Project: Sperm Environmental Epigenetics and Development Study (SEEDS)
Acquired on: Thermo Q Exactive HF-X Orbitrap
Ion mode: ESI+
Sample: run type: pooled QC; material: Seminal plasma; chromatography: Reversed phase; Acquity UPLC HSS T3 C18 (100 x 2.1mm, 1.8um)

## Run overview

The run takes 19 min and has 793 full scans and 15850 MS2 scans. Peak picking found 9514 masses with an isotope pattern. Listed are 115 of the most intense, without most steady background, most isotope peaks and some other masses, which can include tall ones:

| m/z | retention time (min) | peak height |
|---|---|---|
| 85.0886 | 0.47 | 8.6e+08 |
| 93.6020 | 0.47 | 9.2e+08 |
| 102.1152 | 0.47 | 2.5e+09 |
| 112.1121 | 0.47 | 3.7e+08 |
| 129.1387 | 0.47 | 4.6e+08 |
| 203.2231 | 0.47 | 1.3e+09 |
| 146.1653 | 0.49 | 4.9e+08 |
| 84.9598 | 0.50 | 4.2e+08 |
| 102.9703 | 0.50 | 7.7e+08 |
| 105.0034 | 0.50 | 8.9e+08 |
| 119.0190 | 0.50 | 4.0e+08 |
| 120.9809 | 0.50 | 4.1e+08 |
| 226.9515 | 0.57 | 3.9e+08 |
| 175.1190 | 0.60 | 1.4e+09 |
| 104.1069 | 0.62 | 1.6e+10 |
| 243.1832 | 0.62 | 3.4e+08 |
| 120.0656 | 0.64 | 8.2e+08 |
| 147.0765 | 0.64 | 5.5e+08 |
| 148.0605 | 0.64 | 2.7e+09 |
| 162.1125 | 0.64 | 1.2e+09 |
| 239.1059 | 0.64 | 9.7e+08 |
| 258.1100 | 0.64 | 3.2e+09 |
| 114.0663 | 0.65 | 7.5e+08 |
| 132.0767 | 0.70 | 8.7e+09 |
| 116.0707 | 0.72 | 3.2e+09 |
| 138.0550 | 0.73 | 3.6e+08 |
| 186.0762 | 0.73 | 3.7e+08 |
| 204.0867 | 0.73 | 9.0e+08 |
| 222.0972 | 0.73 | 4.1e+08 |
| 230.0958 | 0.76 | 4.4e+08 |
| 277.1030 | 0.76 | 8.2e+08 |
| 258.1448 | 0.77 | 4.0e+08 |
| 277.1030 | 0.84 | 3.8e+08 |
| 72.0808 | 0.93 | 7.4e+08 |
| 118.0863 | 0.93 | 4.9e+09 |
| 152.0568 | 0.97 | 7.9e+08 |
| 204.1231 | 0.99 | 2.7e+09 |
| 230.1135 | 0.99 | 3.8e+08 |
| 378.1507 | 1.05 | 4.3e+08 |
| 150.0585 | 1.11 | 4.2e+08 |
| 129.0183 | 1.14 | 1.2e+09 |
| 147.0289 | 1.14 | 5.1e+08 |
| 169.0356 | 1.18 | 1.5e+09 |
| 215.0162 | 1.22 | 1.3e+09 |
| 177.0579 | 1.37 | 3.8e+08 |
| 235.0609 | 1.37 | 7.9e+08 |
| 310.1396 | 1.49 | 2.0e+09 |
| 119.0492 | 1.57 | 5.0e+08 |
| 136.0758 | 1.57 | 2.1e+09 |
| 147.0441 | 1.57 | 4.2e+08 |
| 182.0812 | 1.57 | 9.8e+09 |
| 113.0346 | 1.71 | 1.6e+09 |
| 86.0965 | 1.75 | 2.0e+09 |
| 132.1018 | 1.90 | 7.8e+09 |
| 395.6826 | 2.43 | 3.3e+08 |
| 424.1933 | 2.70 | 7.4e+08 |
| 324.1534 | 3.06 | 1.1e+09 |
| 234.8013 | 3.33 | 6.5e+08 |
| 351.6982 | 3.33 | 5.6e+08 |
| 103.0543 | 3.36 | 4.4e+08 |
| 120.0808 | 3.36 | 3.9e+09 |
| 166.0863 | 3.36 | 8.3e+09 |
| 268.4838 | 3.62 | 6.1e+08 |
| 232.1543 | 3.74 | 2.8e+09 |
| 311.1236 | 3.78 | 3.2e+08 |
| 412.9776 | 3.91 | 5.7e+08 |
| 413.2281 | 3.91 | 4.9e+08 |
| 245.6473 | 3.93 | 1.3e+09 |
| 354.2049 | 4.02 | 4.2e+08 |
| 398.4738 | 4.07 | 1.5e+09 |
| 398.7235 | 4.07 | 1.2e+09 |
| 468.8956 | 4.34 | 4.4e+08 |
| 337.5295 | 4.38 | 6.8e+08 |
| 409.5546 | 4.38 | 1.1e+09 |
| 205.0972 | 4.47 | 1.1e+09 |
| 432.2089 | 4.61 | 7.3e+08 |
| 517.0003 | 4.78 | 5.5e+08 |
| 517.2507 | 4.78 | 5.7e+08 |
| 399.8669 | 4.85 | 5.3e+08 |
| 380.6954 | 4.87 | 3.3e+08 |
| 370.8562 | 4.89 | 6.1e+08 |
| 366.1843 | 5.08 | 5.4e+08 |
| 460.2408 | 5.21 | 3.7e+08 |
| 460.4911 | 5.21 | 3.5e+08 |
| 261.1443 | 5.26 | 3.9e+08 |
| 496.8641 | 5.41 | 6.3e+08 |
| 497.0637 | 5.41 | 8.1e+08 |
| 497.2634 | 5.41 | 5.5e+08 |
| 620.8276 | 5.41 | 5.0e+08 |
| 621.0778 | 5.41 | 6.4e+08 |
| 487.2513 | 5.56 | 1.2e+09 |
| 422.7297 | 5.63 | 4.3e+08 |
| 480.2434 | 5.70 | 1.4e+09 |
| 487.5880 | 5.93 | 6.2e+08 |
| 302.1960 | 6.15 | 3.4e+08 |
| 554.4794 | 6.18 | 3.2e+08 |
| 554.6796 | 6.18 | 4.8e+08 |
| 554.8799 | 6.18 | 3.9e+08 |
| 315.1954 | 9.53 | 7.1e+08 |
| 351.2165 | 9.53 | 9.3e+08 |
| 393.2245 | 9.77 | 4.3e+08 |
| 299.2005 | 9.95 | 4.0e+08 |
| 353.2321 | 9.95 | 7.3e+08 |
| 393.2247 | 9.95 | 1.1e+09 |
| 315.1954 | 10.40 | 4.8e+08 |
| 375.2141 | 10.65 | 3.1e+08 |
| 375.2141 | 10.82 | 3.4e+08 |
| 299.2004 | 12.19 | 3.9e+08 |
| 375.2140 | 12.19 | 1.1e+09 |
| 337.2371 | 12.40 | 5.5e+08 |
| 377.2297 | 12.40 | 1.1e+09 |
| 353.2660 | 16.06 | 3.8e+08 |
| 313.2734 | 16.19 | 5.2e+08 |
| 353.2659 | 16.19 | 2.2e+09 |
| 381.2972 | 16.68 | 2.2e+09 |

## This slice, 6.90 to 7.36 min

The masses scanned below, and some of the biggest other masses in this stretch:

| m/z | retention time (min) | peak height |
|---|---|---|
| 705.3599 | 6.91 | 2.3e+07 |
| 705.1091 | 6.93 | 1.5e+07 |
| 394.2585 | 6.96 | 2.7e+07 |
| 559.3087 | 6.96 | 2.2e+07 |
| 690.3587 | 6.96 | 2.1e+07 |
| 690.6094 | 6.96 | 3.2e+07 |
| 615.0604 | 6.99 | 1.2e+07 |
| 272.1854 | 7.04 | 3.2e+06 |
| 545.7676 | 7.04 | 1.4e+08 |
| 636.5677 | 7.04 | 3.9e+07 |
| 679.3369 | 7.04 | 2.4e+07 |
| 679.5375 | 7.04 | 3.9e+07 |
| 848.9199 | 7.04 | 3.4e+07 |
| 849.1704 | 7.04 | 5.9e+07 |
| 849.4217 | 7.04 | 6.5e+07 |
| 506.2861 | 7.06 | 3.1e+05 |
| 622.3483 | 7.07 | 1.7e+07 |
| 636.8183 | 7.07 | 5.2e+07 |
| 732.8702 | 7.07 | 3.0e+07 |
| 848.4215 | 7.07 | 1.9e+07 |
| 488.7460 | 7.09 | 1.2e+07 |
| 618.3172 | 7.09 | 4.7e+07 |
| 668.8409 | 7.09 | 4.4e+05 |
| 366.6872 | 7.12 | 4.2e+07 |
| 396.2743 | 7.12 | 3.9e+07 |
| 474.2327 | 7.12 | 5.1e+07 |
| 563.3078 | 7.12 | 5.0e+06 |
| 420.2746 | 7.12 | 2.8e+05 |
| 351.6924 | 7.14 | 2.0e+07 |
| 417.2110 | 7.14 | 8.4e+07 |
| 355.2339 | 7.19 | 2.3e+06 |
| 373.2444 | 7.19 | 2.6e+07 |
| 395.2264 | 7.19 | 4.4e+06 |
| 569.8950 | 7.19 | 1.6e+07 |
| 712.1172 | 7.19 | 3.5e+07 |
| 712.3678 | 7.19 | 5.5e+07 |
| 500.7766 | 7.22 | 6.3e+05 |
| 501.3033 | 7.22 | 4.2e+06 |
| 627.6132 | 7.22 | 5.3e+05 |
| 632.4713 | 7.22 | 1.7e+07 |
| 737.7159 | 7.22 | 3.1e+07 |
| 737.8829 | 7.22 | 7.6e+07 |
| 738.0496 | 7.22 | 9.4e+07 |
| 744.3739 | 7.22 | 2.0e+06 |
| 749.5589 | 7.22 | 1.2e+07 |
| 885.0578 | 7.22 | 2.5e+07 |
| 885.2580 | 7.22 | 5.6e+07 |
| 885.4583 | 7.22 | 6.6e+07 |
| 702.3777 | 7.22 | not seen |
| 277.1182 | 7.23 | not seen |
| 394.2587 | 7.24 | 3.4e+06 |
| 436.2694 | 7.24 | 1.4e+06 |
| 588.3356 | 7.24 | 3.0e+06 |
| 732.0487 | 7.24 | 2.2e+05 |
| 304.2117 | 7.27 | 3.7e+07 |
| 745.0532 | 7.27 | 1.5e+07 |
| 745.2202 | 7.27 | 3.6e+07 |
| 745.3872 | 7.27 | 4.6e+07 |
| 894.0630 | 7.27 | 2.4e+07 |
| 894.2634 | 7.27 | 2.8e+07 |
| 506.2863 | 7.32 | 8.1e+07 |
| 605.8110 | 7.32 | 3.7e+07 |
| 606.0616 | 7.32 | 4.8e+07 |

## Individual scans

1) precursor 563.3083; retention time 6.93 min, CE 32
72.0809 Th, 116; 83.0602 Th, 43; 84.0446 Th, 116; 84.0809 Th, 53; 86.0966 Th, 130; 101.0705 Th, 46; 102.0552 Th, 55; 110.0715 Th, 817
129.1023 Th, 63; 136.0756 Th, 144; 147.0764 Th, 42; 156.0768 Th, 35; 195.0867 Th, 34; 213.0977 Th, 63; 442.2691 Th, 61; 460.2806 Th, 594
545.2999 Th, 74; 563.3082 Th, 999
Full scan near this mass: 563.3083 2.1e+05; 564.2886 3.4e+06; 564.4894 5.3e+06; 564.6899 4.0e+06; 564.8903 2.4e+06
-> Small ions: 147.0764 C5H11N2O3+, 136.0756 C8H10NO+, 129.1023 C6H13N2O+, 110.0715 C5H8N3+, 102.0552 C4H8NO2+, 101.0705 C4H9N2O+, 86.0966 C5H12N+, 84.0809 C5H10N+, 84.0446 C4H6NO+, 83.0602 C4H7N2+, 72.0809 C4H10N+. Ranked ion formulas (unconfirmed): C28H43N4O8+, score 0.46. The spectrum may be mixed.

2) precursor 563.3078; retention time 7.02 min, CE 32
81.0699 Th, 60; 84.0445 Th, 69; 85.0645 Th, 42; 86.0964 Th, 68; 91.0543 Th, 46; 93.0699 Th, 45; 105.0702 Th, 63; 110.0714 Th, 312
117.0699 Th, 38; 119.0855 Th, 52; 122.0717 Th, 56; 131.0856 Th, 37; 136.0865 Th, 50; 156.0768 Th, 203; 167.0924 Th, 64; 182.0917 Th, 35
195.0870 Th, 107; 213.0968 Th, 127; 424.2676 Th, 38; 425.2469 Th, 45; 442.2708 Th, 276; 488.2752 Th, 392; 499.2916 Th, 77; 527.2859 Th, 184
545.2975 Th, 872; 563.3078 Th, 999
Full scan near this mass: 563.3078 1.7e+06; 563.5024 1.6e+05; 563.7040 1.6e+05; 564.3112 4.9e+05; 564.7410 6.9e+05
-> Best ion formula, uncertain: C28H43N4O8+.
Peaks: 81.0699 C6H9+; 84.0445 C4H6NO+; 85.0645 C5H9O+; 86.0964 C5H12N+; 91.0543 C7H7+; 93.0699 C7H9+; 105.0702 C8H9+; 110.0714 C5H8N3+; 117.0699 C9H9+; 119.0855 C9H11+; 122.0717 C6H8N3+; 131.0856 C10H11+; 136.0865 C7H10N3+; 156.0768 C6H10N3O2+; 182.0917 C8H12N3O2+; 213.0968 C7H17O7+; 442.2708 C25H36N3O4+; 488.2752 C26H38N3O6+ loss of C2H5NO2; 499.2916 C27H39N4O5+ loss of CH2O2 + H2O; 527.2859 C28H39N4O6+ loss of 2 H2O; 545.2975 C28H41N4O7+ loss of H2O; 563.3078 precursor

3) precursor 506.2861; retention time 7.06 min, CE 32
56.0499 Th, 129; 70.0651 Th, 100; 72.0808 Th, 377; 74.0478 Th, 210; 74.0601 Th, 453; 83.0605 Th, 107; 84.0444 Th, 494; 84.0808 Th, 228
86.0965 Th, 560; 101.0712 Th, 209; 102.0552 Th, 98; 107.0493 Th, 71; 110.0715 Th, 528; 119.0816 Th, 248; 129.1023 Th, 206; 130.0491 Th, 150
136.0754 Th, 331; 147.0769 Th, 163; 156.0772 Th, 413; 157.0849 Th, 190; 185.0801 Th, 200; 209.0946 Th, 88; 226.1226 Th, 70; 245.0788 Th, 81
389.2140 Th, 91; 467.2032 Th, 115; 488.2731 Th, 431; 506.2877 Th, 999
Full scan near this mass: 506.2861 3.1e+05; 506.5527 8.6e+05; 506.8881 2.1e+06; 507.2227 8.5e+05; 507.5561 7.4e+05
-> Likely formula C26H39N3O7 ([M+H]+, ion C26H40N3O7+). This scan alone may not settle the call. The spectrum may be mixed.
Peaks: 56.0499 C3H6N+; 70.0651 C4H8N+; 72.0808 C4H10N+; 74.0601 C3H8NO+; 83.0605 C4H7N2+; 84.0444 C4H6NO+; 84.0808 C5H10N+; 86.0965 C5H12N+; 101.0712 C4H9N2O+; 102.0552 C4H8NO2+; 107.0493 C7H7O+; 110.0715 C5H8N3+; 119.0816 C4H11N2O2+; 129.1023 C6H13N2O+; 130.0491 C5H8NO3+; 136.0754 C8H10NO+; 147.0769 C5H11N2O3+; 156.0772 C6H10N3O2+; 209.0946 C13H11N3+•; 226.1226 C15H16NO+; 245.0788 C12H11N3O3+•; 506.2877 precursor

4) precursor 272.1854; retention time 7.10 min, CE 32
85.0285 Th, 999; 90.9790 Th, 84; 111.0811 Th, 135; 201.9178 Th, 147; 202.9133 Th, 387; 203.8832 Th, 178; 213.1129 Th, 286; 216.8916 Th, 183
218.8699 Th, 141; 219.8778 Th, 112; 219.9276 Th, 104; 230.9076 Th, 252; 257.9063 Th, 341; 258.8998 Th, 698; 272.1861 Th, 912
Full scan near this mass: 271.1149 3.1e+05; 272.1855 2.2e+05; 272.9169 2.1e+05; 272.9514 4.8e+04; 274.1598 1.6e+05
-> Ion formula C14H26NO4+; adduct and structure open. This scan alone may not settle the call. Some main peaks are unassigned, so the spectrum may be mixed.

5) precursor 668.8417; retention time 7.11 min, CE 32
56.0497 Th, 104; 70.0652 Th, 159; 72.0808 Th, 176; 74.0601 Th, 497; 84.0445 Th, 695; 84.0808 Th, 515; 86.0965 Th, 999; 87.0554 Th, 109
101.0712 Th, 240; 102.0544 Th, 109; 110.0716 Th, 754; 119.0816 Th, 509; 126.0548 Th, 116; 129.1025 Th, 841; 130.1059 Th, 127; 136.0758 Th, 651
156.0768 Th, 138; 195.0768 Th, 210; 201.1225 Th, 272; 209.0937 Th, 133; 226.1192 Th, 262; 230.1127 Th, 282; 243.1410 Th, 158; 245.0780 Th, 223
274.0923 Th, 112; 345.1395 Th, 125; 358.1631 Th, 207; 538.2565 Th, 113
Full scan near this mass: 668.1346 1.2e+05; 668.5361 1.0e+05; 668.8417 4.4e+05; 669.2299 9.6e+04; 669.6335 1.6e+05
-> Small ions: 156.0768 C6H10N3O2+, 136.0758 C8H10NO+, 129.1025 C6H13N2O+, 126.0548 C6H8NO2+, 119.0816 C4H11N2O2+, 110.0716 C5H8N3+, 101.0712 C4H9N2O+, 87.0554 C3H7N2O+, 86.0965 C5H12N+, 84.0808 C5H10N+, 84.0445 C4H6NO+, 74.0601 C3H8NO+, 72.0808 C4H10N+, 70.0652 C4H8N+, 56.0497 C3H6N+. The spectrum may be mixed.

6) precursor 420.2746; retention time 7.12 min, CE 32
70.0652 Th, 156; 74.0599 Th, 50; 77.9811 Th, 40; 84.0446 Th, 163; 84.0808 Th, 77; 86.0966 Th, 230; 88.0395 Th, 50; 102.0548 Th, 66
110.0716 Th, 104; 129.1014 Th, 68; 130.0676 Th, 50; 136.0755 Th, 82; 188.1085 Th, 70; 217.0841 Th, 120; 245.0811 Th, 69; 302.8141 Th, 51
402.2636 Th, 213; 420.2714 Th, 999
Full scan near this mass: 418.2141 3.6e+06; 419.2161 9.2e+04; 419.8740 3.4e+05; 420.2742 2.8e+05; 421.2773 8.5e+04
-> Mass differences fit H2O to 402.2636. Small ions: 136.0755 C8H10NO+, 110.0716 C5H8N3+, 102.0548 C4H8NO2+, 88.0395 C3H6NO2+, 86.0966 C5H12N+, 84.0808 C5H10N+, 84.0446 C4H6NO+, 74.0599 C3H8NO+, 70.0652 C4H8N+. The spectrum may be mixed.

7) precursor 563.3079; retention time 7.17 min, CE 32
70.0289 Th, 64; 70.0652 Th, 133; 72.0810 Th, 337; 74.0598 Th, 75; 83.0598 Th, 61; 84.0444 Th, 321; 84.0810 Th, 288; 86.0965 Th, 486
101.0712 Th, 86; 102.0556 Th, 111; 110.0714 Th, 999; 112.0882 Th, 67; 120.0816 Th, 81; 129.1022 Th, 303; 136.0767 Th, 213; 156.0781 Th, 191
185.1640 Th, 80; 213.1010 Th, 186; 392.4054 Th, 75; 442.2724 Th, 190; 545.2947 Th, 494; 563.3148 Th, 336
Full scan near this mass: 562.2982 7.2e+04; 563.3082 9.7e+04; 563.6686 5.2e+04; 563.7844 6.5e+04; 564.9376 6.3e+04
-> Small ions: 129.1022 C6H13N2O+, 110.0714 C5H8N3+, 102.0556 C4H8NO2+, 101.0712 C4H9N2O+, 86.0965 C5H12N+, 84.0810 C5H10N+, 84.0444 C4H6NO+, 74.0598 C3H8NO+, 72.0810 C4H10N+, 70.0652 C4H8N+, 70.0289 C3H4NO+. The spectrum may be mixed.

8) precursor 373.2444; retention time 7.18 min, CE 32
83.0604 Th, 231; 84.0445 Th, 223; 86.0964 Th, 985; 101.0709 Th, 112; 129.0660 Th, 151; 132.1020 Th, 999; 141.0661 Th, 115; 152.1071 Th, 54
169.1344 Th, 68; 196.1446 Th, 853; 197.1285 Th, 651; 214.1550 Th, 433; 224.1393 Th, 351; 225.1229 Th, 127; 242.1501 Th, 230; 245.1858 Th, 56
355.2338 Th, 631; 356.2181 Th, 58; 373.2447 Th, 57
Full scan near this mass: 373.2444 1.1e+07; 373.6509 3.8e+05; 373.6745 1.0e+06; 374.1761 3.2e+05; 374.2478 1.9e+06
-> Ion formula C17H33N4O5+; adduct and structure open.
Peaks: 83.0604 C4H7N2+; 84.0445 C4H6NO+; 86.0964 C5H12N+; 101.0709 C4H9N2O+; 129.0660 C5H9N2O2+; 132.1020 C6H14NO2+; 141.0661 C6H9N2O2+; 152.1071 C9H14NO+; 169.1344 C9H17N2O+; 196.1446 C10H18N3O+; 197.1285 C10H17N2O2+; 214.1550 C10H20N3O2+; 224.1393 C11H18N3O2+; 225.1229 C11H17N2O3+; 242.1501 C11H20N3O3+; 245.1858 C12H25N2O3+; 355.2338 C17H31N4O4+ loss of H2O; 356.2181 C17H30N3O5+ loss of NH3; 373.2447 precursor

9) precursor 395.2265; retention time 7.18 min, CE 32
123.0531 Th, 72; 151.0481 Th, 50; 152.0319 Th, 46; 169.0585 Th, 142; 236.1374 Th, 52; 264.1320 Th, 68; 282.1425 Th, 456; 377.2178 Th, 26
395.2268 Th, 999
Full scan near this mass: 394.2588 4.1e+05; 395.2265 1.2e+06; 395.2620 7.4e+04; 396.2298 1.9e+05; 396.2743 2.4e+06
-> Elutes with scan 8, and together they fit one molecule, C17H32N4O5, as [M+H]+ there and [M+Na]+ here. So this ion is probably C17H32N4NaO5+.
Peaks: 123.0531 C4H8N2NaO+; 151.0481 C5H8N2NaO2+; 152.0319 C5H7NNaO3+; 169.0585 C5H10N2NaO3+; 236.1374 C10H19N3NaO2+; 264.1320 C11H19N3NaO3+; 282.1425 C11H21N3NaO4+; 395.2268 precursor

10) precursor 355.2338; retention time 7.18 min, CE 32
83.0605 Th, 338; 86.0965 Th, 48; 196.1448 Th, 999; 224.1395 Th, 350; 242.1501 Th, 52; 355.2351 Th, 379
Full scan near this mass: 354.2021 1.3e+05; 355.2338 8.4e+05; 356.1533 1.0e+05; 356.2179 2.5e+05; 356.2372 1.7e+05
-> Elutes with scan 8, and together they fit one molecule, C17H32N4O5, as [M+H]+ there and [M+H-H2O]+ here. That would make the ion C17H31N4O4+.
Peaks: 83.0605 C4H7N2+; 86.0965 C5H12N+; 196.1448 C10H18N3O+; 224.1395 C11H18N3O2+; 242.1501 C11H20N3O3+; 355.2351 precursor

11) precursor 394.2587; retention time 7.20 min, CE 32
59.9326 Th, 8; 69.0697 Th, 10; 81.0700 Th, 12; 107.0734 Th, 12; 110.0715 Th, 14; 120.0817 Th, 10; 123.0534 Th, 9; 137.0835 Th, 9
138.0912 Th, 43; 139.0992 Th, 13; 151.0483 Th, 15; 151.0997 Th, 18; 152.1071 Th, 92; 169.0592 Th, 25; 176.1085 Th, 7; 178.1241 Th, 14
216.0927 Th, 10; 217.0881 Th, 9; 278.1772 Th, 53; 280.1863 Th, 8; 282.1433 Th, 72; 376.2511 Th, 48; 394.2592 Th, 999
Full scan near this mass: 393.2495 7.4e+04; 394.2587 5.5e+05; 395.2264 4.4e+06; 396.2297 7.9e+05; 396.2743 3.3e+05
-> Best ion formula, uncertain: C22H36NO5+. This scan alone may not settle the call.
Peaks: 69.0697 C5H9+; 81.0700 C6H9+; 107.0734 C7H9N+•; 120.0817 C8H10N+; 138.0912 C8H12NO+; 151.0997 C9H13NO+•; 152.1071 C9H14NO+; 216.0927 C17H12+•; 394.2592 precursor

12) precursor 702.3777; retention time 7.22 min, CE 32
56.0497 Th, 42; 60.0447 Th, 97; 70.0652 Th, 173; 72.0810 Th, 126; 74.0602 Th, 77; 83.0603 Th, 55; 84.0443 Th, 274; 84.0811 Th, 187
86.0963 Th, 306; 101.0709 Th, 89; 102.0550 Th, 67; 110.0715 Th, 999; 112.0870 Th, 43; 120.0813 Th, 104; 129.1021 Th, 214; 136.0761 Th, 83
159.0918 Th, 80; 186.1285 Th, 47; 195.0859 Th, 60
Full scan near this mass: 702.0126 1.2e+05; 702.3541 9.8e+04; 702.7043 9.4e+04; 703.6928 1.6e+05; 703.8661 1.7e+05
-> Likely formula C29H51N9O11 ([M+H]+, ion C29H52N9O11+). This scan alone may not settle the call.
Peaks: 56.0497 C3H6N+; 60.0447 C2H6NO+; 70.0652 C4H8N+; 72.0810 C4H10N+; 74.0602 C3H8NO+; 83.0603 C4H7N2+; 84.0443 C4H6NO+; 84.0811 C5H10N+; 86.0963 C5H12N+; 101.0709 C4H9N2O+; 102.0550 C4H8NO2+; 110.0715 C5H8N3+; 112.0870 C5H10N3+; 120.0813 C8H10N+; 129.1021 C6H13N2O+; 136.0761 C8H10NO+; 159.0918 C10H11N2+; 186.1285 C13H16N+; 195.0859 C7H15O6+

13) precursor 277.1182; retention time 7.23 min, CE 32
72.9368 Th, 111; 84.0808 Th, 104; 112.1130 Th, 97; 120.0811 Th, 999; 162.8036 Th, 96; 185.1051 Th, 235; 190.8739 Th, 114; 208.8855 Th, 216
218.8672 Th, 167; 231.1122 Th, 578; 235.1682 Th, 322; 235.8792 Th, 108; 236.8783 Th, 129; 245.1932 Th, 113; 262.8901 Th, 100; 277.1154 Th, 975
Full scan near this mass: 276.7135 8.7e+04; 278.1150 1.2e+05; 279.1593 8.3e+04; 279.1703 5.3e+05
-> Mass differences fit CH2O2 to 231.1122. Small ions: 120.0811 C8H10N+, 84.0808 C5H10N+.

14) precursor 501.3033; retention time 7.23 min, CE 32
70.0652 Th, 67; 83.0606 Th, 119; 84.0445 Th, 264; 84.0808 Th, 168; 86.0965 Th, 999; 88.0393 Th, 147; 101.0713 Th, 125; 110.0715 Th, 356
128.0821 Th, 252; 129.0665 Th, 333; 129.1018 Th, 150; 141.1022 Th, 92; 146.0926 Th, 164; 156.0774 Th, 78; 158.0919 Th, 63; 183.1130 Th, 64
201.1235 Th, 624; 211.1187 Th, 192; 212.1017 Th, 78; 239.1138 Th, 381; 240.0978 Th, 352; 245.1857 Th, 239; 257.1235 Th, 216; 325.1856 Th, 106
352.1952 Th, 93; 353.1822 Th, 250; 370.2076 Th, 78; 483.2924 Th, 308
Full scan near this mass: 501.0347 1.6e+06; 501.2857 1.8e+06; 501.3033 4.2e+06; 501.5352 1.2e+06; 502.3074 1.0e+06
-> Likely formula C22H40N6O7 ([M+H]+, ion C22H41N6O7+).
Peaks: 70.0652 C4H8N+; 83.0606 C4H7N2+; 84.0445 C4H6NO+; 84.0808 C5H10N+; 86.0965 C5H12N+; 88.0393 C3H6NO2+; 101.0713 C4H9N2O+; 110.0715 C5H8N3+; 128.0821 C5H10N3O+; 129.0665 C5H9N2O2+; 129.1018 C6H13N2O+; 141.1022 C7H13N2O+; 146.0926 C5H12N3O2+; 156.0774 C6H10N3O2+; 158.0919 C6H12N3O2+; 183.1130 C9H15N2O2+; 201.1235 C9H17N2O3+; 239.1138 C10H15N4O3+; 240.0978 C10H14N3O4+; 245.1857 C12H25N2O3+; 353.1822 C16H25N4O5+; 370.2076 C16H28N5O5+; 483.2924 C22H39N6O6+ loss of H2O

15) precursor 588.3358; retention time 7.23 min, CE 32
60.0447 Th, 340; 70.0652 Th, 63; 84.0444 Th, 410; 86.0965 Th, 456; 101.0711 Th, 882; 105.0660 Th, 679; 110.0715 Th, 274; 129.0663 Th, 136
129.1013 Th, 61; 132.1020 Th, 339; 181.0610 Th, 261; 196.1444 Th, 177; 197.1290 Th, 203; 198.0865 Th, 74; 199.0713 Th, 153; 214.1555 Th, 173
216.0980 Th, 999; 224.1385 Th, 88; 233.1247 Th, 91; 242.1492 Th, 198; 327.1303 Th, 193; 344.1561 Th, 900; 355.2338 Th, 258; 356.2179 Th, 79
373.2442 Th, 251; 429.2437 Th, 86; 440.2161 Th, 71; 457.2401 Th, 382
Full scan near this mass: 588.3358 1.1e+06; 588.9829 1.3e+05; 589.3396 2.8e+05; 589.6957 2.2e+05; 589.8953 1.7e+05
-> Likely formula C25H45N7O9 ([M+H]+, ion C25H46N7O9+).
Peaks: 60.0447 C2H6NO+; 70.0652 C4H8N+; 84.0444 C4H6NO+; 86.0965 C5H12N+; 101.0711 C4H9N2O+; 105.0660 C3H9N2O2+; 110.0715 C5H8N3+; 129.0663 C5H9N2O2+; 132.1020 C6H14NO2+; 181.0610 C8H9N2O3+; 196.1444 C10H18N3O+; 197.1290 C10H17N2O2+; 199.0713 C8H11N2O4+; 214.1555 C10H20N3O2+; 216.0980 C8H14N3O4+; 233.1247 C8H17N4O4+; 327.1303 C13H19N4O6+; 344.1561 C13H22N5O6+; 356.2179 C17H30N3O5+; 373.2442 C17H33N4O5+; 457.2401 C19H33N6O7+

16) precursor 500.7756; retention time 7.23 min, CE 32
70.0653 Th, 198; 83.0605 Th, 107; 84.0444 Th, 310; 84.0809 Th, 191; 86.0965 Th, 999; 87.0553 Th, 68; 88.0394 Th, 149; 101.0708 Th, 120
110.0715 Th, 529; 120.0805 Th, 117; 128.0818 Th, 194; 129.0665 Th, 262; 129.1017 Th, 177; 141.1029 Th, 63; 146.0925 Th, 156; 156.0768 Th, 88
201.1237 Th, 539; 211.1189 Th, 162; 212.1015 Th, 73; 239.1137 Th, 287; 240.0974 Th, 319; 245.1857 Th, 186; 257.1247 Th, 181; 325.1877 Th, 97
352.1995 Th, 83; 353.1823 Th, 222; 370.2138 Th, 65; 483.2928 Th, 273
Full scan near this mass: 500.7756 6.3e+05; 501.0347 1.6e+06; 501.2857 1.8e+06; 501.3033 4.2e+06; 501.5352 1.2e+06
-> Small ions: 156.0768 C6H10N3O2+, 146.0925 C5H12N3O2+, 141.1029 C7H13N2O+, 129.0665 C5H9N2O2+, 128.0818 C5H10N3O+, 120.0805 C8H10N+, 110.0715 C5H8N3+, 101.0708 C4H9N2O+, 88.0394 C3H6NO2+, 87.0553 C3H7N2O+, 86.0965 C5H12N+, 84.0809 C5H10N+, 84.0444 C4H6NO+, 83.0605 C4H7N2+, 70.0653 C4H8N+. The spectrum may be mixed.

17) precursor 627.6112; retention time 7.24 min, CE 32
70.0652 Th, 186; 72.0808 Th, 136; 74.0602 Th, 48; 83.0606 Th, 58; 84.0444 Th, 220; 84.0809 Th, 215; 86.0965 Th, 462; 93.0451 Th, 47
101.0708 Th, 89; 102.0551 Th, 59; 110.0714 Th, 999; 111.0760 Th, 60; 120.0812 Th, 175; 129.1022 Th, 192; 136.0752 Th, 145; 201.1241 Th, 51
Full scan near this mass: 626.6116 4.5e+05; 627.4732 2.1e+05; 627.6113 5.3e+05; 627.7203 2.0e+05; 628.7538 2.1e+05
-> Small ions: 129.1022 C6H13N2O+, 120.0812 C8H10N+, 110.0714 C5H8N3+, 102.0551 C4H8NO2+, 101.0708 C4H9N2O+, 86.0965 C5H12N+, 84.0809 C5H10N+, 84.0444 C4H6NO+, 83.0606 C4H7N2+, 72.0808 C4H10N+, 70.0652 C4H8N+. The spectrum may be mixed.

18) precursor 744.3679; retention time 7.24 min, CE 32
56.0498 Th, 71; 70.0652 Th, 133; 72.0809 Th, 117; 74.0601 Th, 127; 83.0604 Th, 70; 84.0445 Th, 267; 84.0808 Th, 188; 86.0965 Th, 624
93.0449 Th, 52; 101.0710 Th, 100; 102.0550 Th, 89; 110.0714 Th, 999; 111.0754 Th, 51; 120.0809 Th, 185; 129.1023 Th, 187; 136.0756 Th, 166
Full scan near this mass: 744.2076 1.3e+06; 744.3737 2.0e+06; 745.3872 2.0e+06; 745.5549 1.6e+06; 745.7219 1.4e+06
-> Ranked ion formulas (unconfirmed): C40H48F2N7O5+, score 0.92. If right, neutral C40H47F2N7O5, [M+H]+. Under C40H48F2N7O5+: assigned product ions: 136.0756 C8H10NO+, 129.1023 C6H13N2O+, 120.0809 C8H10N+, 110.0714 C5H8N3+, 102.0550 C4H8NO2+, 101.0710 C4H9N2O+, 93.0449 C5H5N2+, 86.0965 C5H12N+, 84.0808 C5H10N+, 84.0445 C4H6NO+, 83.0604 C4H7N2+, 74.0601 C3H8NO+, 72.0809 C4H10N+, 70.0652 C4H8N+, 56.0498 C3H6N+. The spectrum may be mixed.

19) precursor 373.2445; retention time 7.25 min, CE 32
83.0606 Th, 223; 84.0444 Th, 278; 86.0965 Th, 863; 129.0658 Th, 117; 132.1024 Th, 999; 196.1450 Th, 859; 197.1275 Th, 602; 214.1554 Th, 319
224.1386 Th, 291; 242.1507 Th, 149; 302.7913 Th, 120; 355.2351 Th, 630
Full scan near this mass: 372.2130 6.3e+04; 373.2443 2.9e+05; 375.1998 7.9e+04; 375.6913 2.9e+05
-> Comes out with scan 9, and the two masses fit one molecule, C17H32N4O5, as [M+Na]+ there and [M+H]+ here. So this ion is probably C17H33N4O5+.
Peaks: 83.0606 C4H7N2+; 84.0444 C4H6NO+; 86.0965 C5H12N+; 129.0658 C5H9N2O2+; 132.1024 C6H14NO2+; 196.1450 C10H18N3O+; 214.1554 C10H20N3O2+; 224.1386 C11H18N3O2+; 242.1507 C11H20N3O3+; 355.2351 C17H31N4O4+ loss of H2O
Candidates for C17H32N4O5 [M+H]+, with the chance of each: Gln-Ile-Leu, CCC(C)C(NC(=O)C(N)CCC(N)=O)C(=O)NC(CC(C)C)C(=O)O (0.08); Gln-Leu-Ile, CCC(C)C(NC(=O)C(CC(C)C)NC(=O)C(N)CCC(N)=O)C(=O)O (0.05); Gln-Leu-Leu, CC(C)CC(NC(=O)C(CC(C)C)NC(=O)C(N)CCC(N)=O)C(=O)O (0.05); other (0.82)

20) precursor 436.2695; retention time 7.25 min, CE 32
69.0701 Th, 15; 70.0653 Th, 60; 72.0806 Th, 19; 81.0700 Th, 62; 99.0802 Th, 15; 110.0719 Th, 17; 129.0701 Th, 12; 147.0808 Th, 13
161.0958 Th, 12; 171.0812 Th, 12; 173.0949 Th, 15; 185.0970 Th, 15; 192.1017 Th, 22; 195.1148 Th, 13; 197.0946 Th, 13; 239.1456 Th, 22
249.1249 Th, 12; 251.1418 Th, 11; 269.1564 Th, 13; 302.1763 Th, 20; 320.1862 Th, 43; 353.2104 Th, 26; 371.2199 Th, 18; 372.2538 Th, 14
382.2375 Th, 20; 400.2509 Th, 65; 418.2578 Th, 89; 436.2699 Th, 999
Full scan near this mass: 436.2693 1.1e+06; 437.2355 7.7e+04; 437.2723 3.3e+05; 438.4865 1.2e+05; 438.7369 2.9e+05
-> Ion formula C24H38NO6+; adduct and structure open.
Peaks: 69.0701 C5H9+; 70.0653 C4H8N+; 72.0806 C4H10N+; 81.0700 C6H9+; 99.0802 C6H11O+; 129.0701 C10H9+; 147.0808 C10H11O+; 161.0958 C11H13O+; 171.0812 C12H11O+; 185.0970 C13H13O+; 192.1017 C11H14NO2+; 302.1763 C18H24NO3+; 320.1862 C18H26NO4+; 353.2104 C23H29O3+; 372.2538 C23H34NO3+ loss of CH2O2 + H2O; 382.2375 C24H32NO3+ loss of 3 H2O; 418.2578 C24H36NO5+ loss of H2O; 436.2699 precursor

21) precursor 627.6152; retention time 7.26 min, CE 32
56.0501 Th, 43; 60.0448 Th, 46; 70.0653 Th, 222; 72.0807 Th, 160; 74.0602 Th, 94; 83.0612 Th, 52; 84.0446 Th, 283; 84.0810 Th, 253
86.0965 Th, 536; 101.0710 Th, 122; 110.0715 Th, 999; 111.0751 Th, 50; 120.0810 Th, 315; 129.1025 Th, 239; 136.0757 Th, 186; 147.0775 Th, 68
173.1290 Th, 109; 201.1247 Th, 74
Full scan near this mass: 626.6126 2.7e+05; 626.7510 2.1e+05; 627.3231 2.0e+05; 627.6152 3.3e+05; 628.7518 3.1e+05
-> Small ions: 173.1290 C8H17N2O2+, 136.0757 C8H10NO+, 129.1025 C6H13N2O+, 120.0810 C8H10N+, 110.0715 C5H8N3+, 101.0710 C4H9N2O+, 86.0965 C5H12N+, 84.0810 C5H10N+, 84.0446 C4H6NO+, 74.0602 C3H8NO+, 72.0807 C4H10N+, 70.0653 C4H8N+. Ranked ion formulas (unconfirmed): C37H79N4O3+, score 0.17. The spectrum may be mixed.

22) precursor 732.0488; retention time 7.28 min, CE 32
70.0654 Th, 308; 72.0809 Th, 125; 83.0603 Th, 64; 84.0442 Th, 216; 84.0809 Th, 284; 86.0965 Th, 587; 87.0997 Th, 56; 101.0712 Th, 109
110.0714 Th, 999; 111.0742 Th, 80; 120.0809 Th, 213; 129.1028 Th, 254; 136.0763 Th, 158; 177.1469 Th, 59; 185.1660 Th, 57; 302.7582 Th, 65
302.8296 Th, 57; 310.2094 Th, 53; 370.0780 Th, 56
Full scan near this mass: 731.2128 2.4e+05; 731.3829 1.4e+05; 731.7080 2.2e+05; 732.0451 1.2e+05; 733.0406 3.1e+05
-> Small ions: 136.0763 C8H10NO+, 129.1028 C6H13N2O+, 120.0809 C8H10N+, 110.0714 C5H8N3+, 101.0712 C4H9N2O+, 86.0965 C5H12N+, 84.0809 C5H10N+, 84.0442 C4H6NO+, 83.0603 C4H7N2+, 72.0809 C4H10N+, 70.0654 C4H8N+. The spectrum may be mixed.

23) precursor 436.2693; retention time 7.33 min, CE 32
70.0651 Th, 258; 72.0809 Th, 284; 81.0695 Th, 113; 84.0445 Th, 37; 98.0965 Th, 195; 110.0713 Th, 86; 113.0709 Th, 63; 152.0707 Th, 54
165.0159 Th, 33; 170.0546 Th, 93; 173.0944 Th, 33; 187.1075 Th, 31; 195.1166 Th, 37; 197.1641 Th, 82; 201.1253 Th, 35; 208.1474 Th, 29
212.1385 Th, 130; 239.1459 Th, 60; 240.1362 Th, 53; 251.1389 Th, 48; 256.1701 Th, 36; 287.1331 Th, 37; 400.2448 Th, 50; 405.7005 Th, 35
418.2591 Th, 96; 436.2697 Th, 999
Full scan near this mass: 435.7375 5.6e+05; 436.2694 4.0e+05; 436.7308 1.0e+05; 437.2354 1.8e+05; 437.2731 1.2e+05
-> Ion formula C24H38NO6+; adduct and structure open. This scan alone may not settle the call. The spectrum may be mixed.
Peaks: 70.0651 C4H8N+; 72.0809 C4H10N+; 81.0695 C6H9+; 84.0445 C4H6NO+; 98.0965 C6H12N+; 152.0707 C8H10NO2+; 195.1166 C15H15+; 240.1362 C13H20O4+•; 256.1701 C17H22NO+; 418.2591 C24H36NO5+ loss of H2O; 436.2697 precursor

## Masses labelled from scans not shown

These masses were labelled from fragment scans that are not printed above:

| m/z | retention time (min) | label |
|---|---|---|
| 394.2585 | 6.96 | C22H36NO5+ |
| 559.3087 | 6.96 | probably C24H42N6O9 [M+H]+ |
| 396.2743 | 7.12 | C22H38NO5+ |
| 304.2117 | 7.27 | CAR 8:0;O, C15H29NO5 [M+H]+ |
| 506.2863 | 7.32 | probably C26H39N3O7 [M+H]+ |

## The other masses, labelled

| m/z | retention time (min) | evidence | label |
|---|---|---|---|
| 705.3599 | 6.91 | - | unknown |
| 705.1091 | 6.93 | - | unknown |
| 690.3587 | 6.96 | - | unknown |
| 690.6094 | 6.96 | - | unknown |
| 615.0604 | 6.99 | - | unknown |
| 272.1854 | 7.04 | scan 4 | probably C14H26NO4+ (the spectrum may be mixed) |
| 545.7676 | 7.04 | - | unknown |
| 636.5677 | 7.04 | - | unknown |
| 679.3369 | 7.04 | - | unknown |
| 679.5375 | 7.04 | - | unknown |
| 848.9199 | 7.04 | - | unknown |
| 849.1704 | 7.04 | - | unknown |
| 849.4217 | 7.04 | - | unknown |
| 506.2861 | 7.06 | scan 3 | probably C26H39N3O7 [M+H]+ (the spectrum may be mixed) |
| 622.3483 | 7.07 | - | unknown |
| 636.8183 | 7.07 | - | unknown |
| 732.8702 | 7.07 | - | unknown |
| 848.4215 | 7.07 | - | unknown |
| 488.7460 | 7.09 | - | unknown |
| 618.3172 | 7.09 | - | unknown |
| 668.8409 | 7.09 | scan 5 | unknown |
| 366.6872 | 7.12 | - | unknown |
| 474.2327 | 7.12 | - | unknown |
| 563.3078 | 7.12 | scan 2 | tentatively C28H43N4O8+ |
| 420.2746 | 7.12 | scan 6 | unknown |
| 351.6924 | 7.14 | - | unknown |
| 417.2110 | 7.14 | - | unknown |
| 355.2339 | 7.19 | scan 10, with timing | probably [M+H-H2O]+ of the molecule that gives 373.2444 (C17H32N4O5) |
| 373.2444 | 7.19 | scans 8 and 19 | probably C17H32N4O5 [M+H]+ |
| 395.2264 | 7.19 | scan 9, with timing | probably [M+Na]+ of the molecule that gives 373.2444 (C17H32N4O5) |
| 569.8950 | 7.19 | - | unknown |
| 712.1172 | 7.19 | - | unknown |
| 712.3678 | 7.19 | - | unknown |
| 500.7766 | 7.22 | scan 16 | unknown |
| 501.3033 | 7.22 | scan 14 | probably C22H40N6O7 [M+H]+ |
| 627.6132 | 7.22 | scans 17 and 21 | unknown |
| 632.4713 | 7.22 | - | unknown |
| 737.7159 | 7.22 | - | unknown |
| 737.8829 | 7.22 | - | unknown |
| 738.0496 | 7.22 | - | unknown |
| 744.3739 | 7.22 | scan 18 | unknown |
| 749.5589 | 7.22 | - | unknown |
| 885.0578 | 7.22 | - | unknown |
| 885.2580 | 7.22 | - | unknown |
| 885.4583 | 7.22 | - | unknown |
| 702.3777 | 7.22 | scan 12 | probably C29H51N9O11 [M+H]+ (not in the survey scan, so doubtful) |
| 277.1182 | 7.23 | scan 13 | unknown |
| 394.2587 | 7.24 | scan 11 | tentatively C22H36NO5+ |
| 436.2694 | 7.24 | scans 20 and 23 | C24H38NO6+ |
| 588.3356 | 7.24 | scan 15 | probably C25H45N7O9 [M+H]+ |
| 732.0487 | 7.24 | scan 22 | unknown |
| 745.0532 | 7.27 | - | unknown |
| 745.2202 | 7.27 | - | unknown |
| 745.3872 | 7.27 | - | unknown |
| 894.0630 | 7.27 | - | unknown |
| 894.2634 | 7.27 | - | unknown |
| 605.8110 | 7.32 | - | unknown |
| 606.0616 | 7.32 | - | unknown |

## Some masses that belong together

- At 7.19 min, 3 masses probably come from one molecule, C17H32N4O5: 373.2444 [M+H]+, 395.2264 [M+Na]+ and 355.2339 [M+H-H2O]+.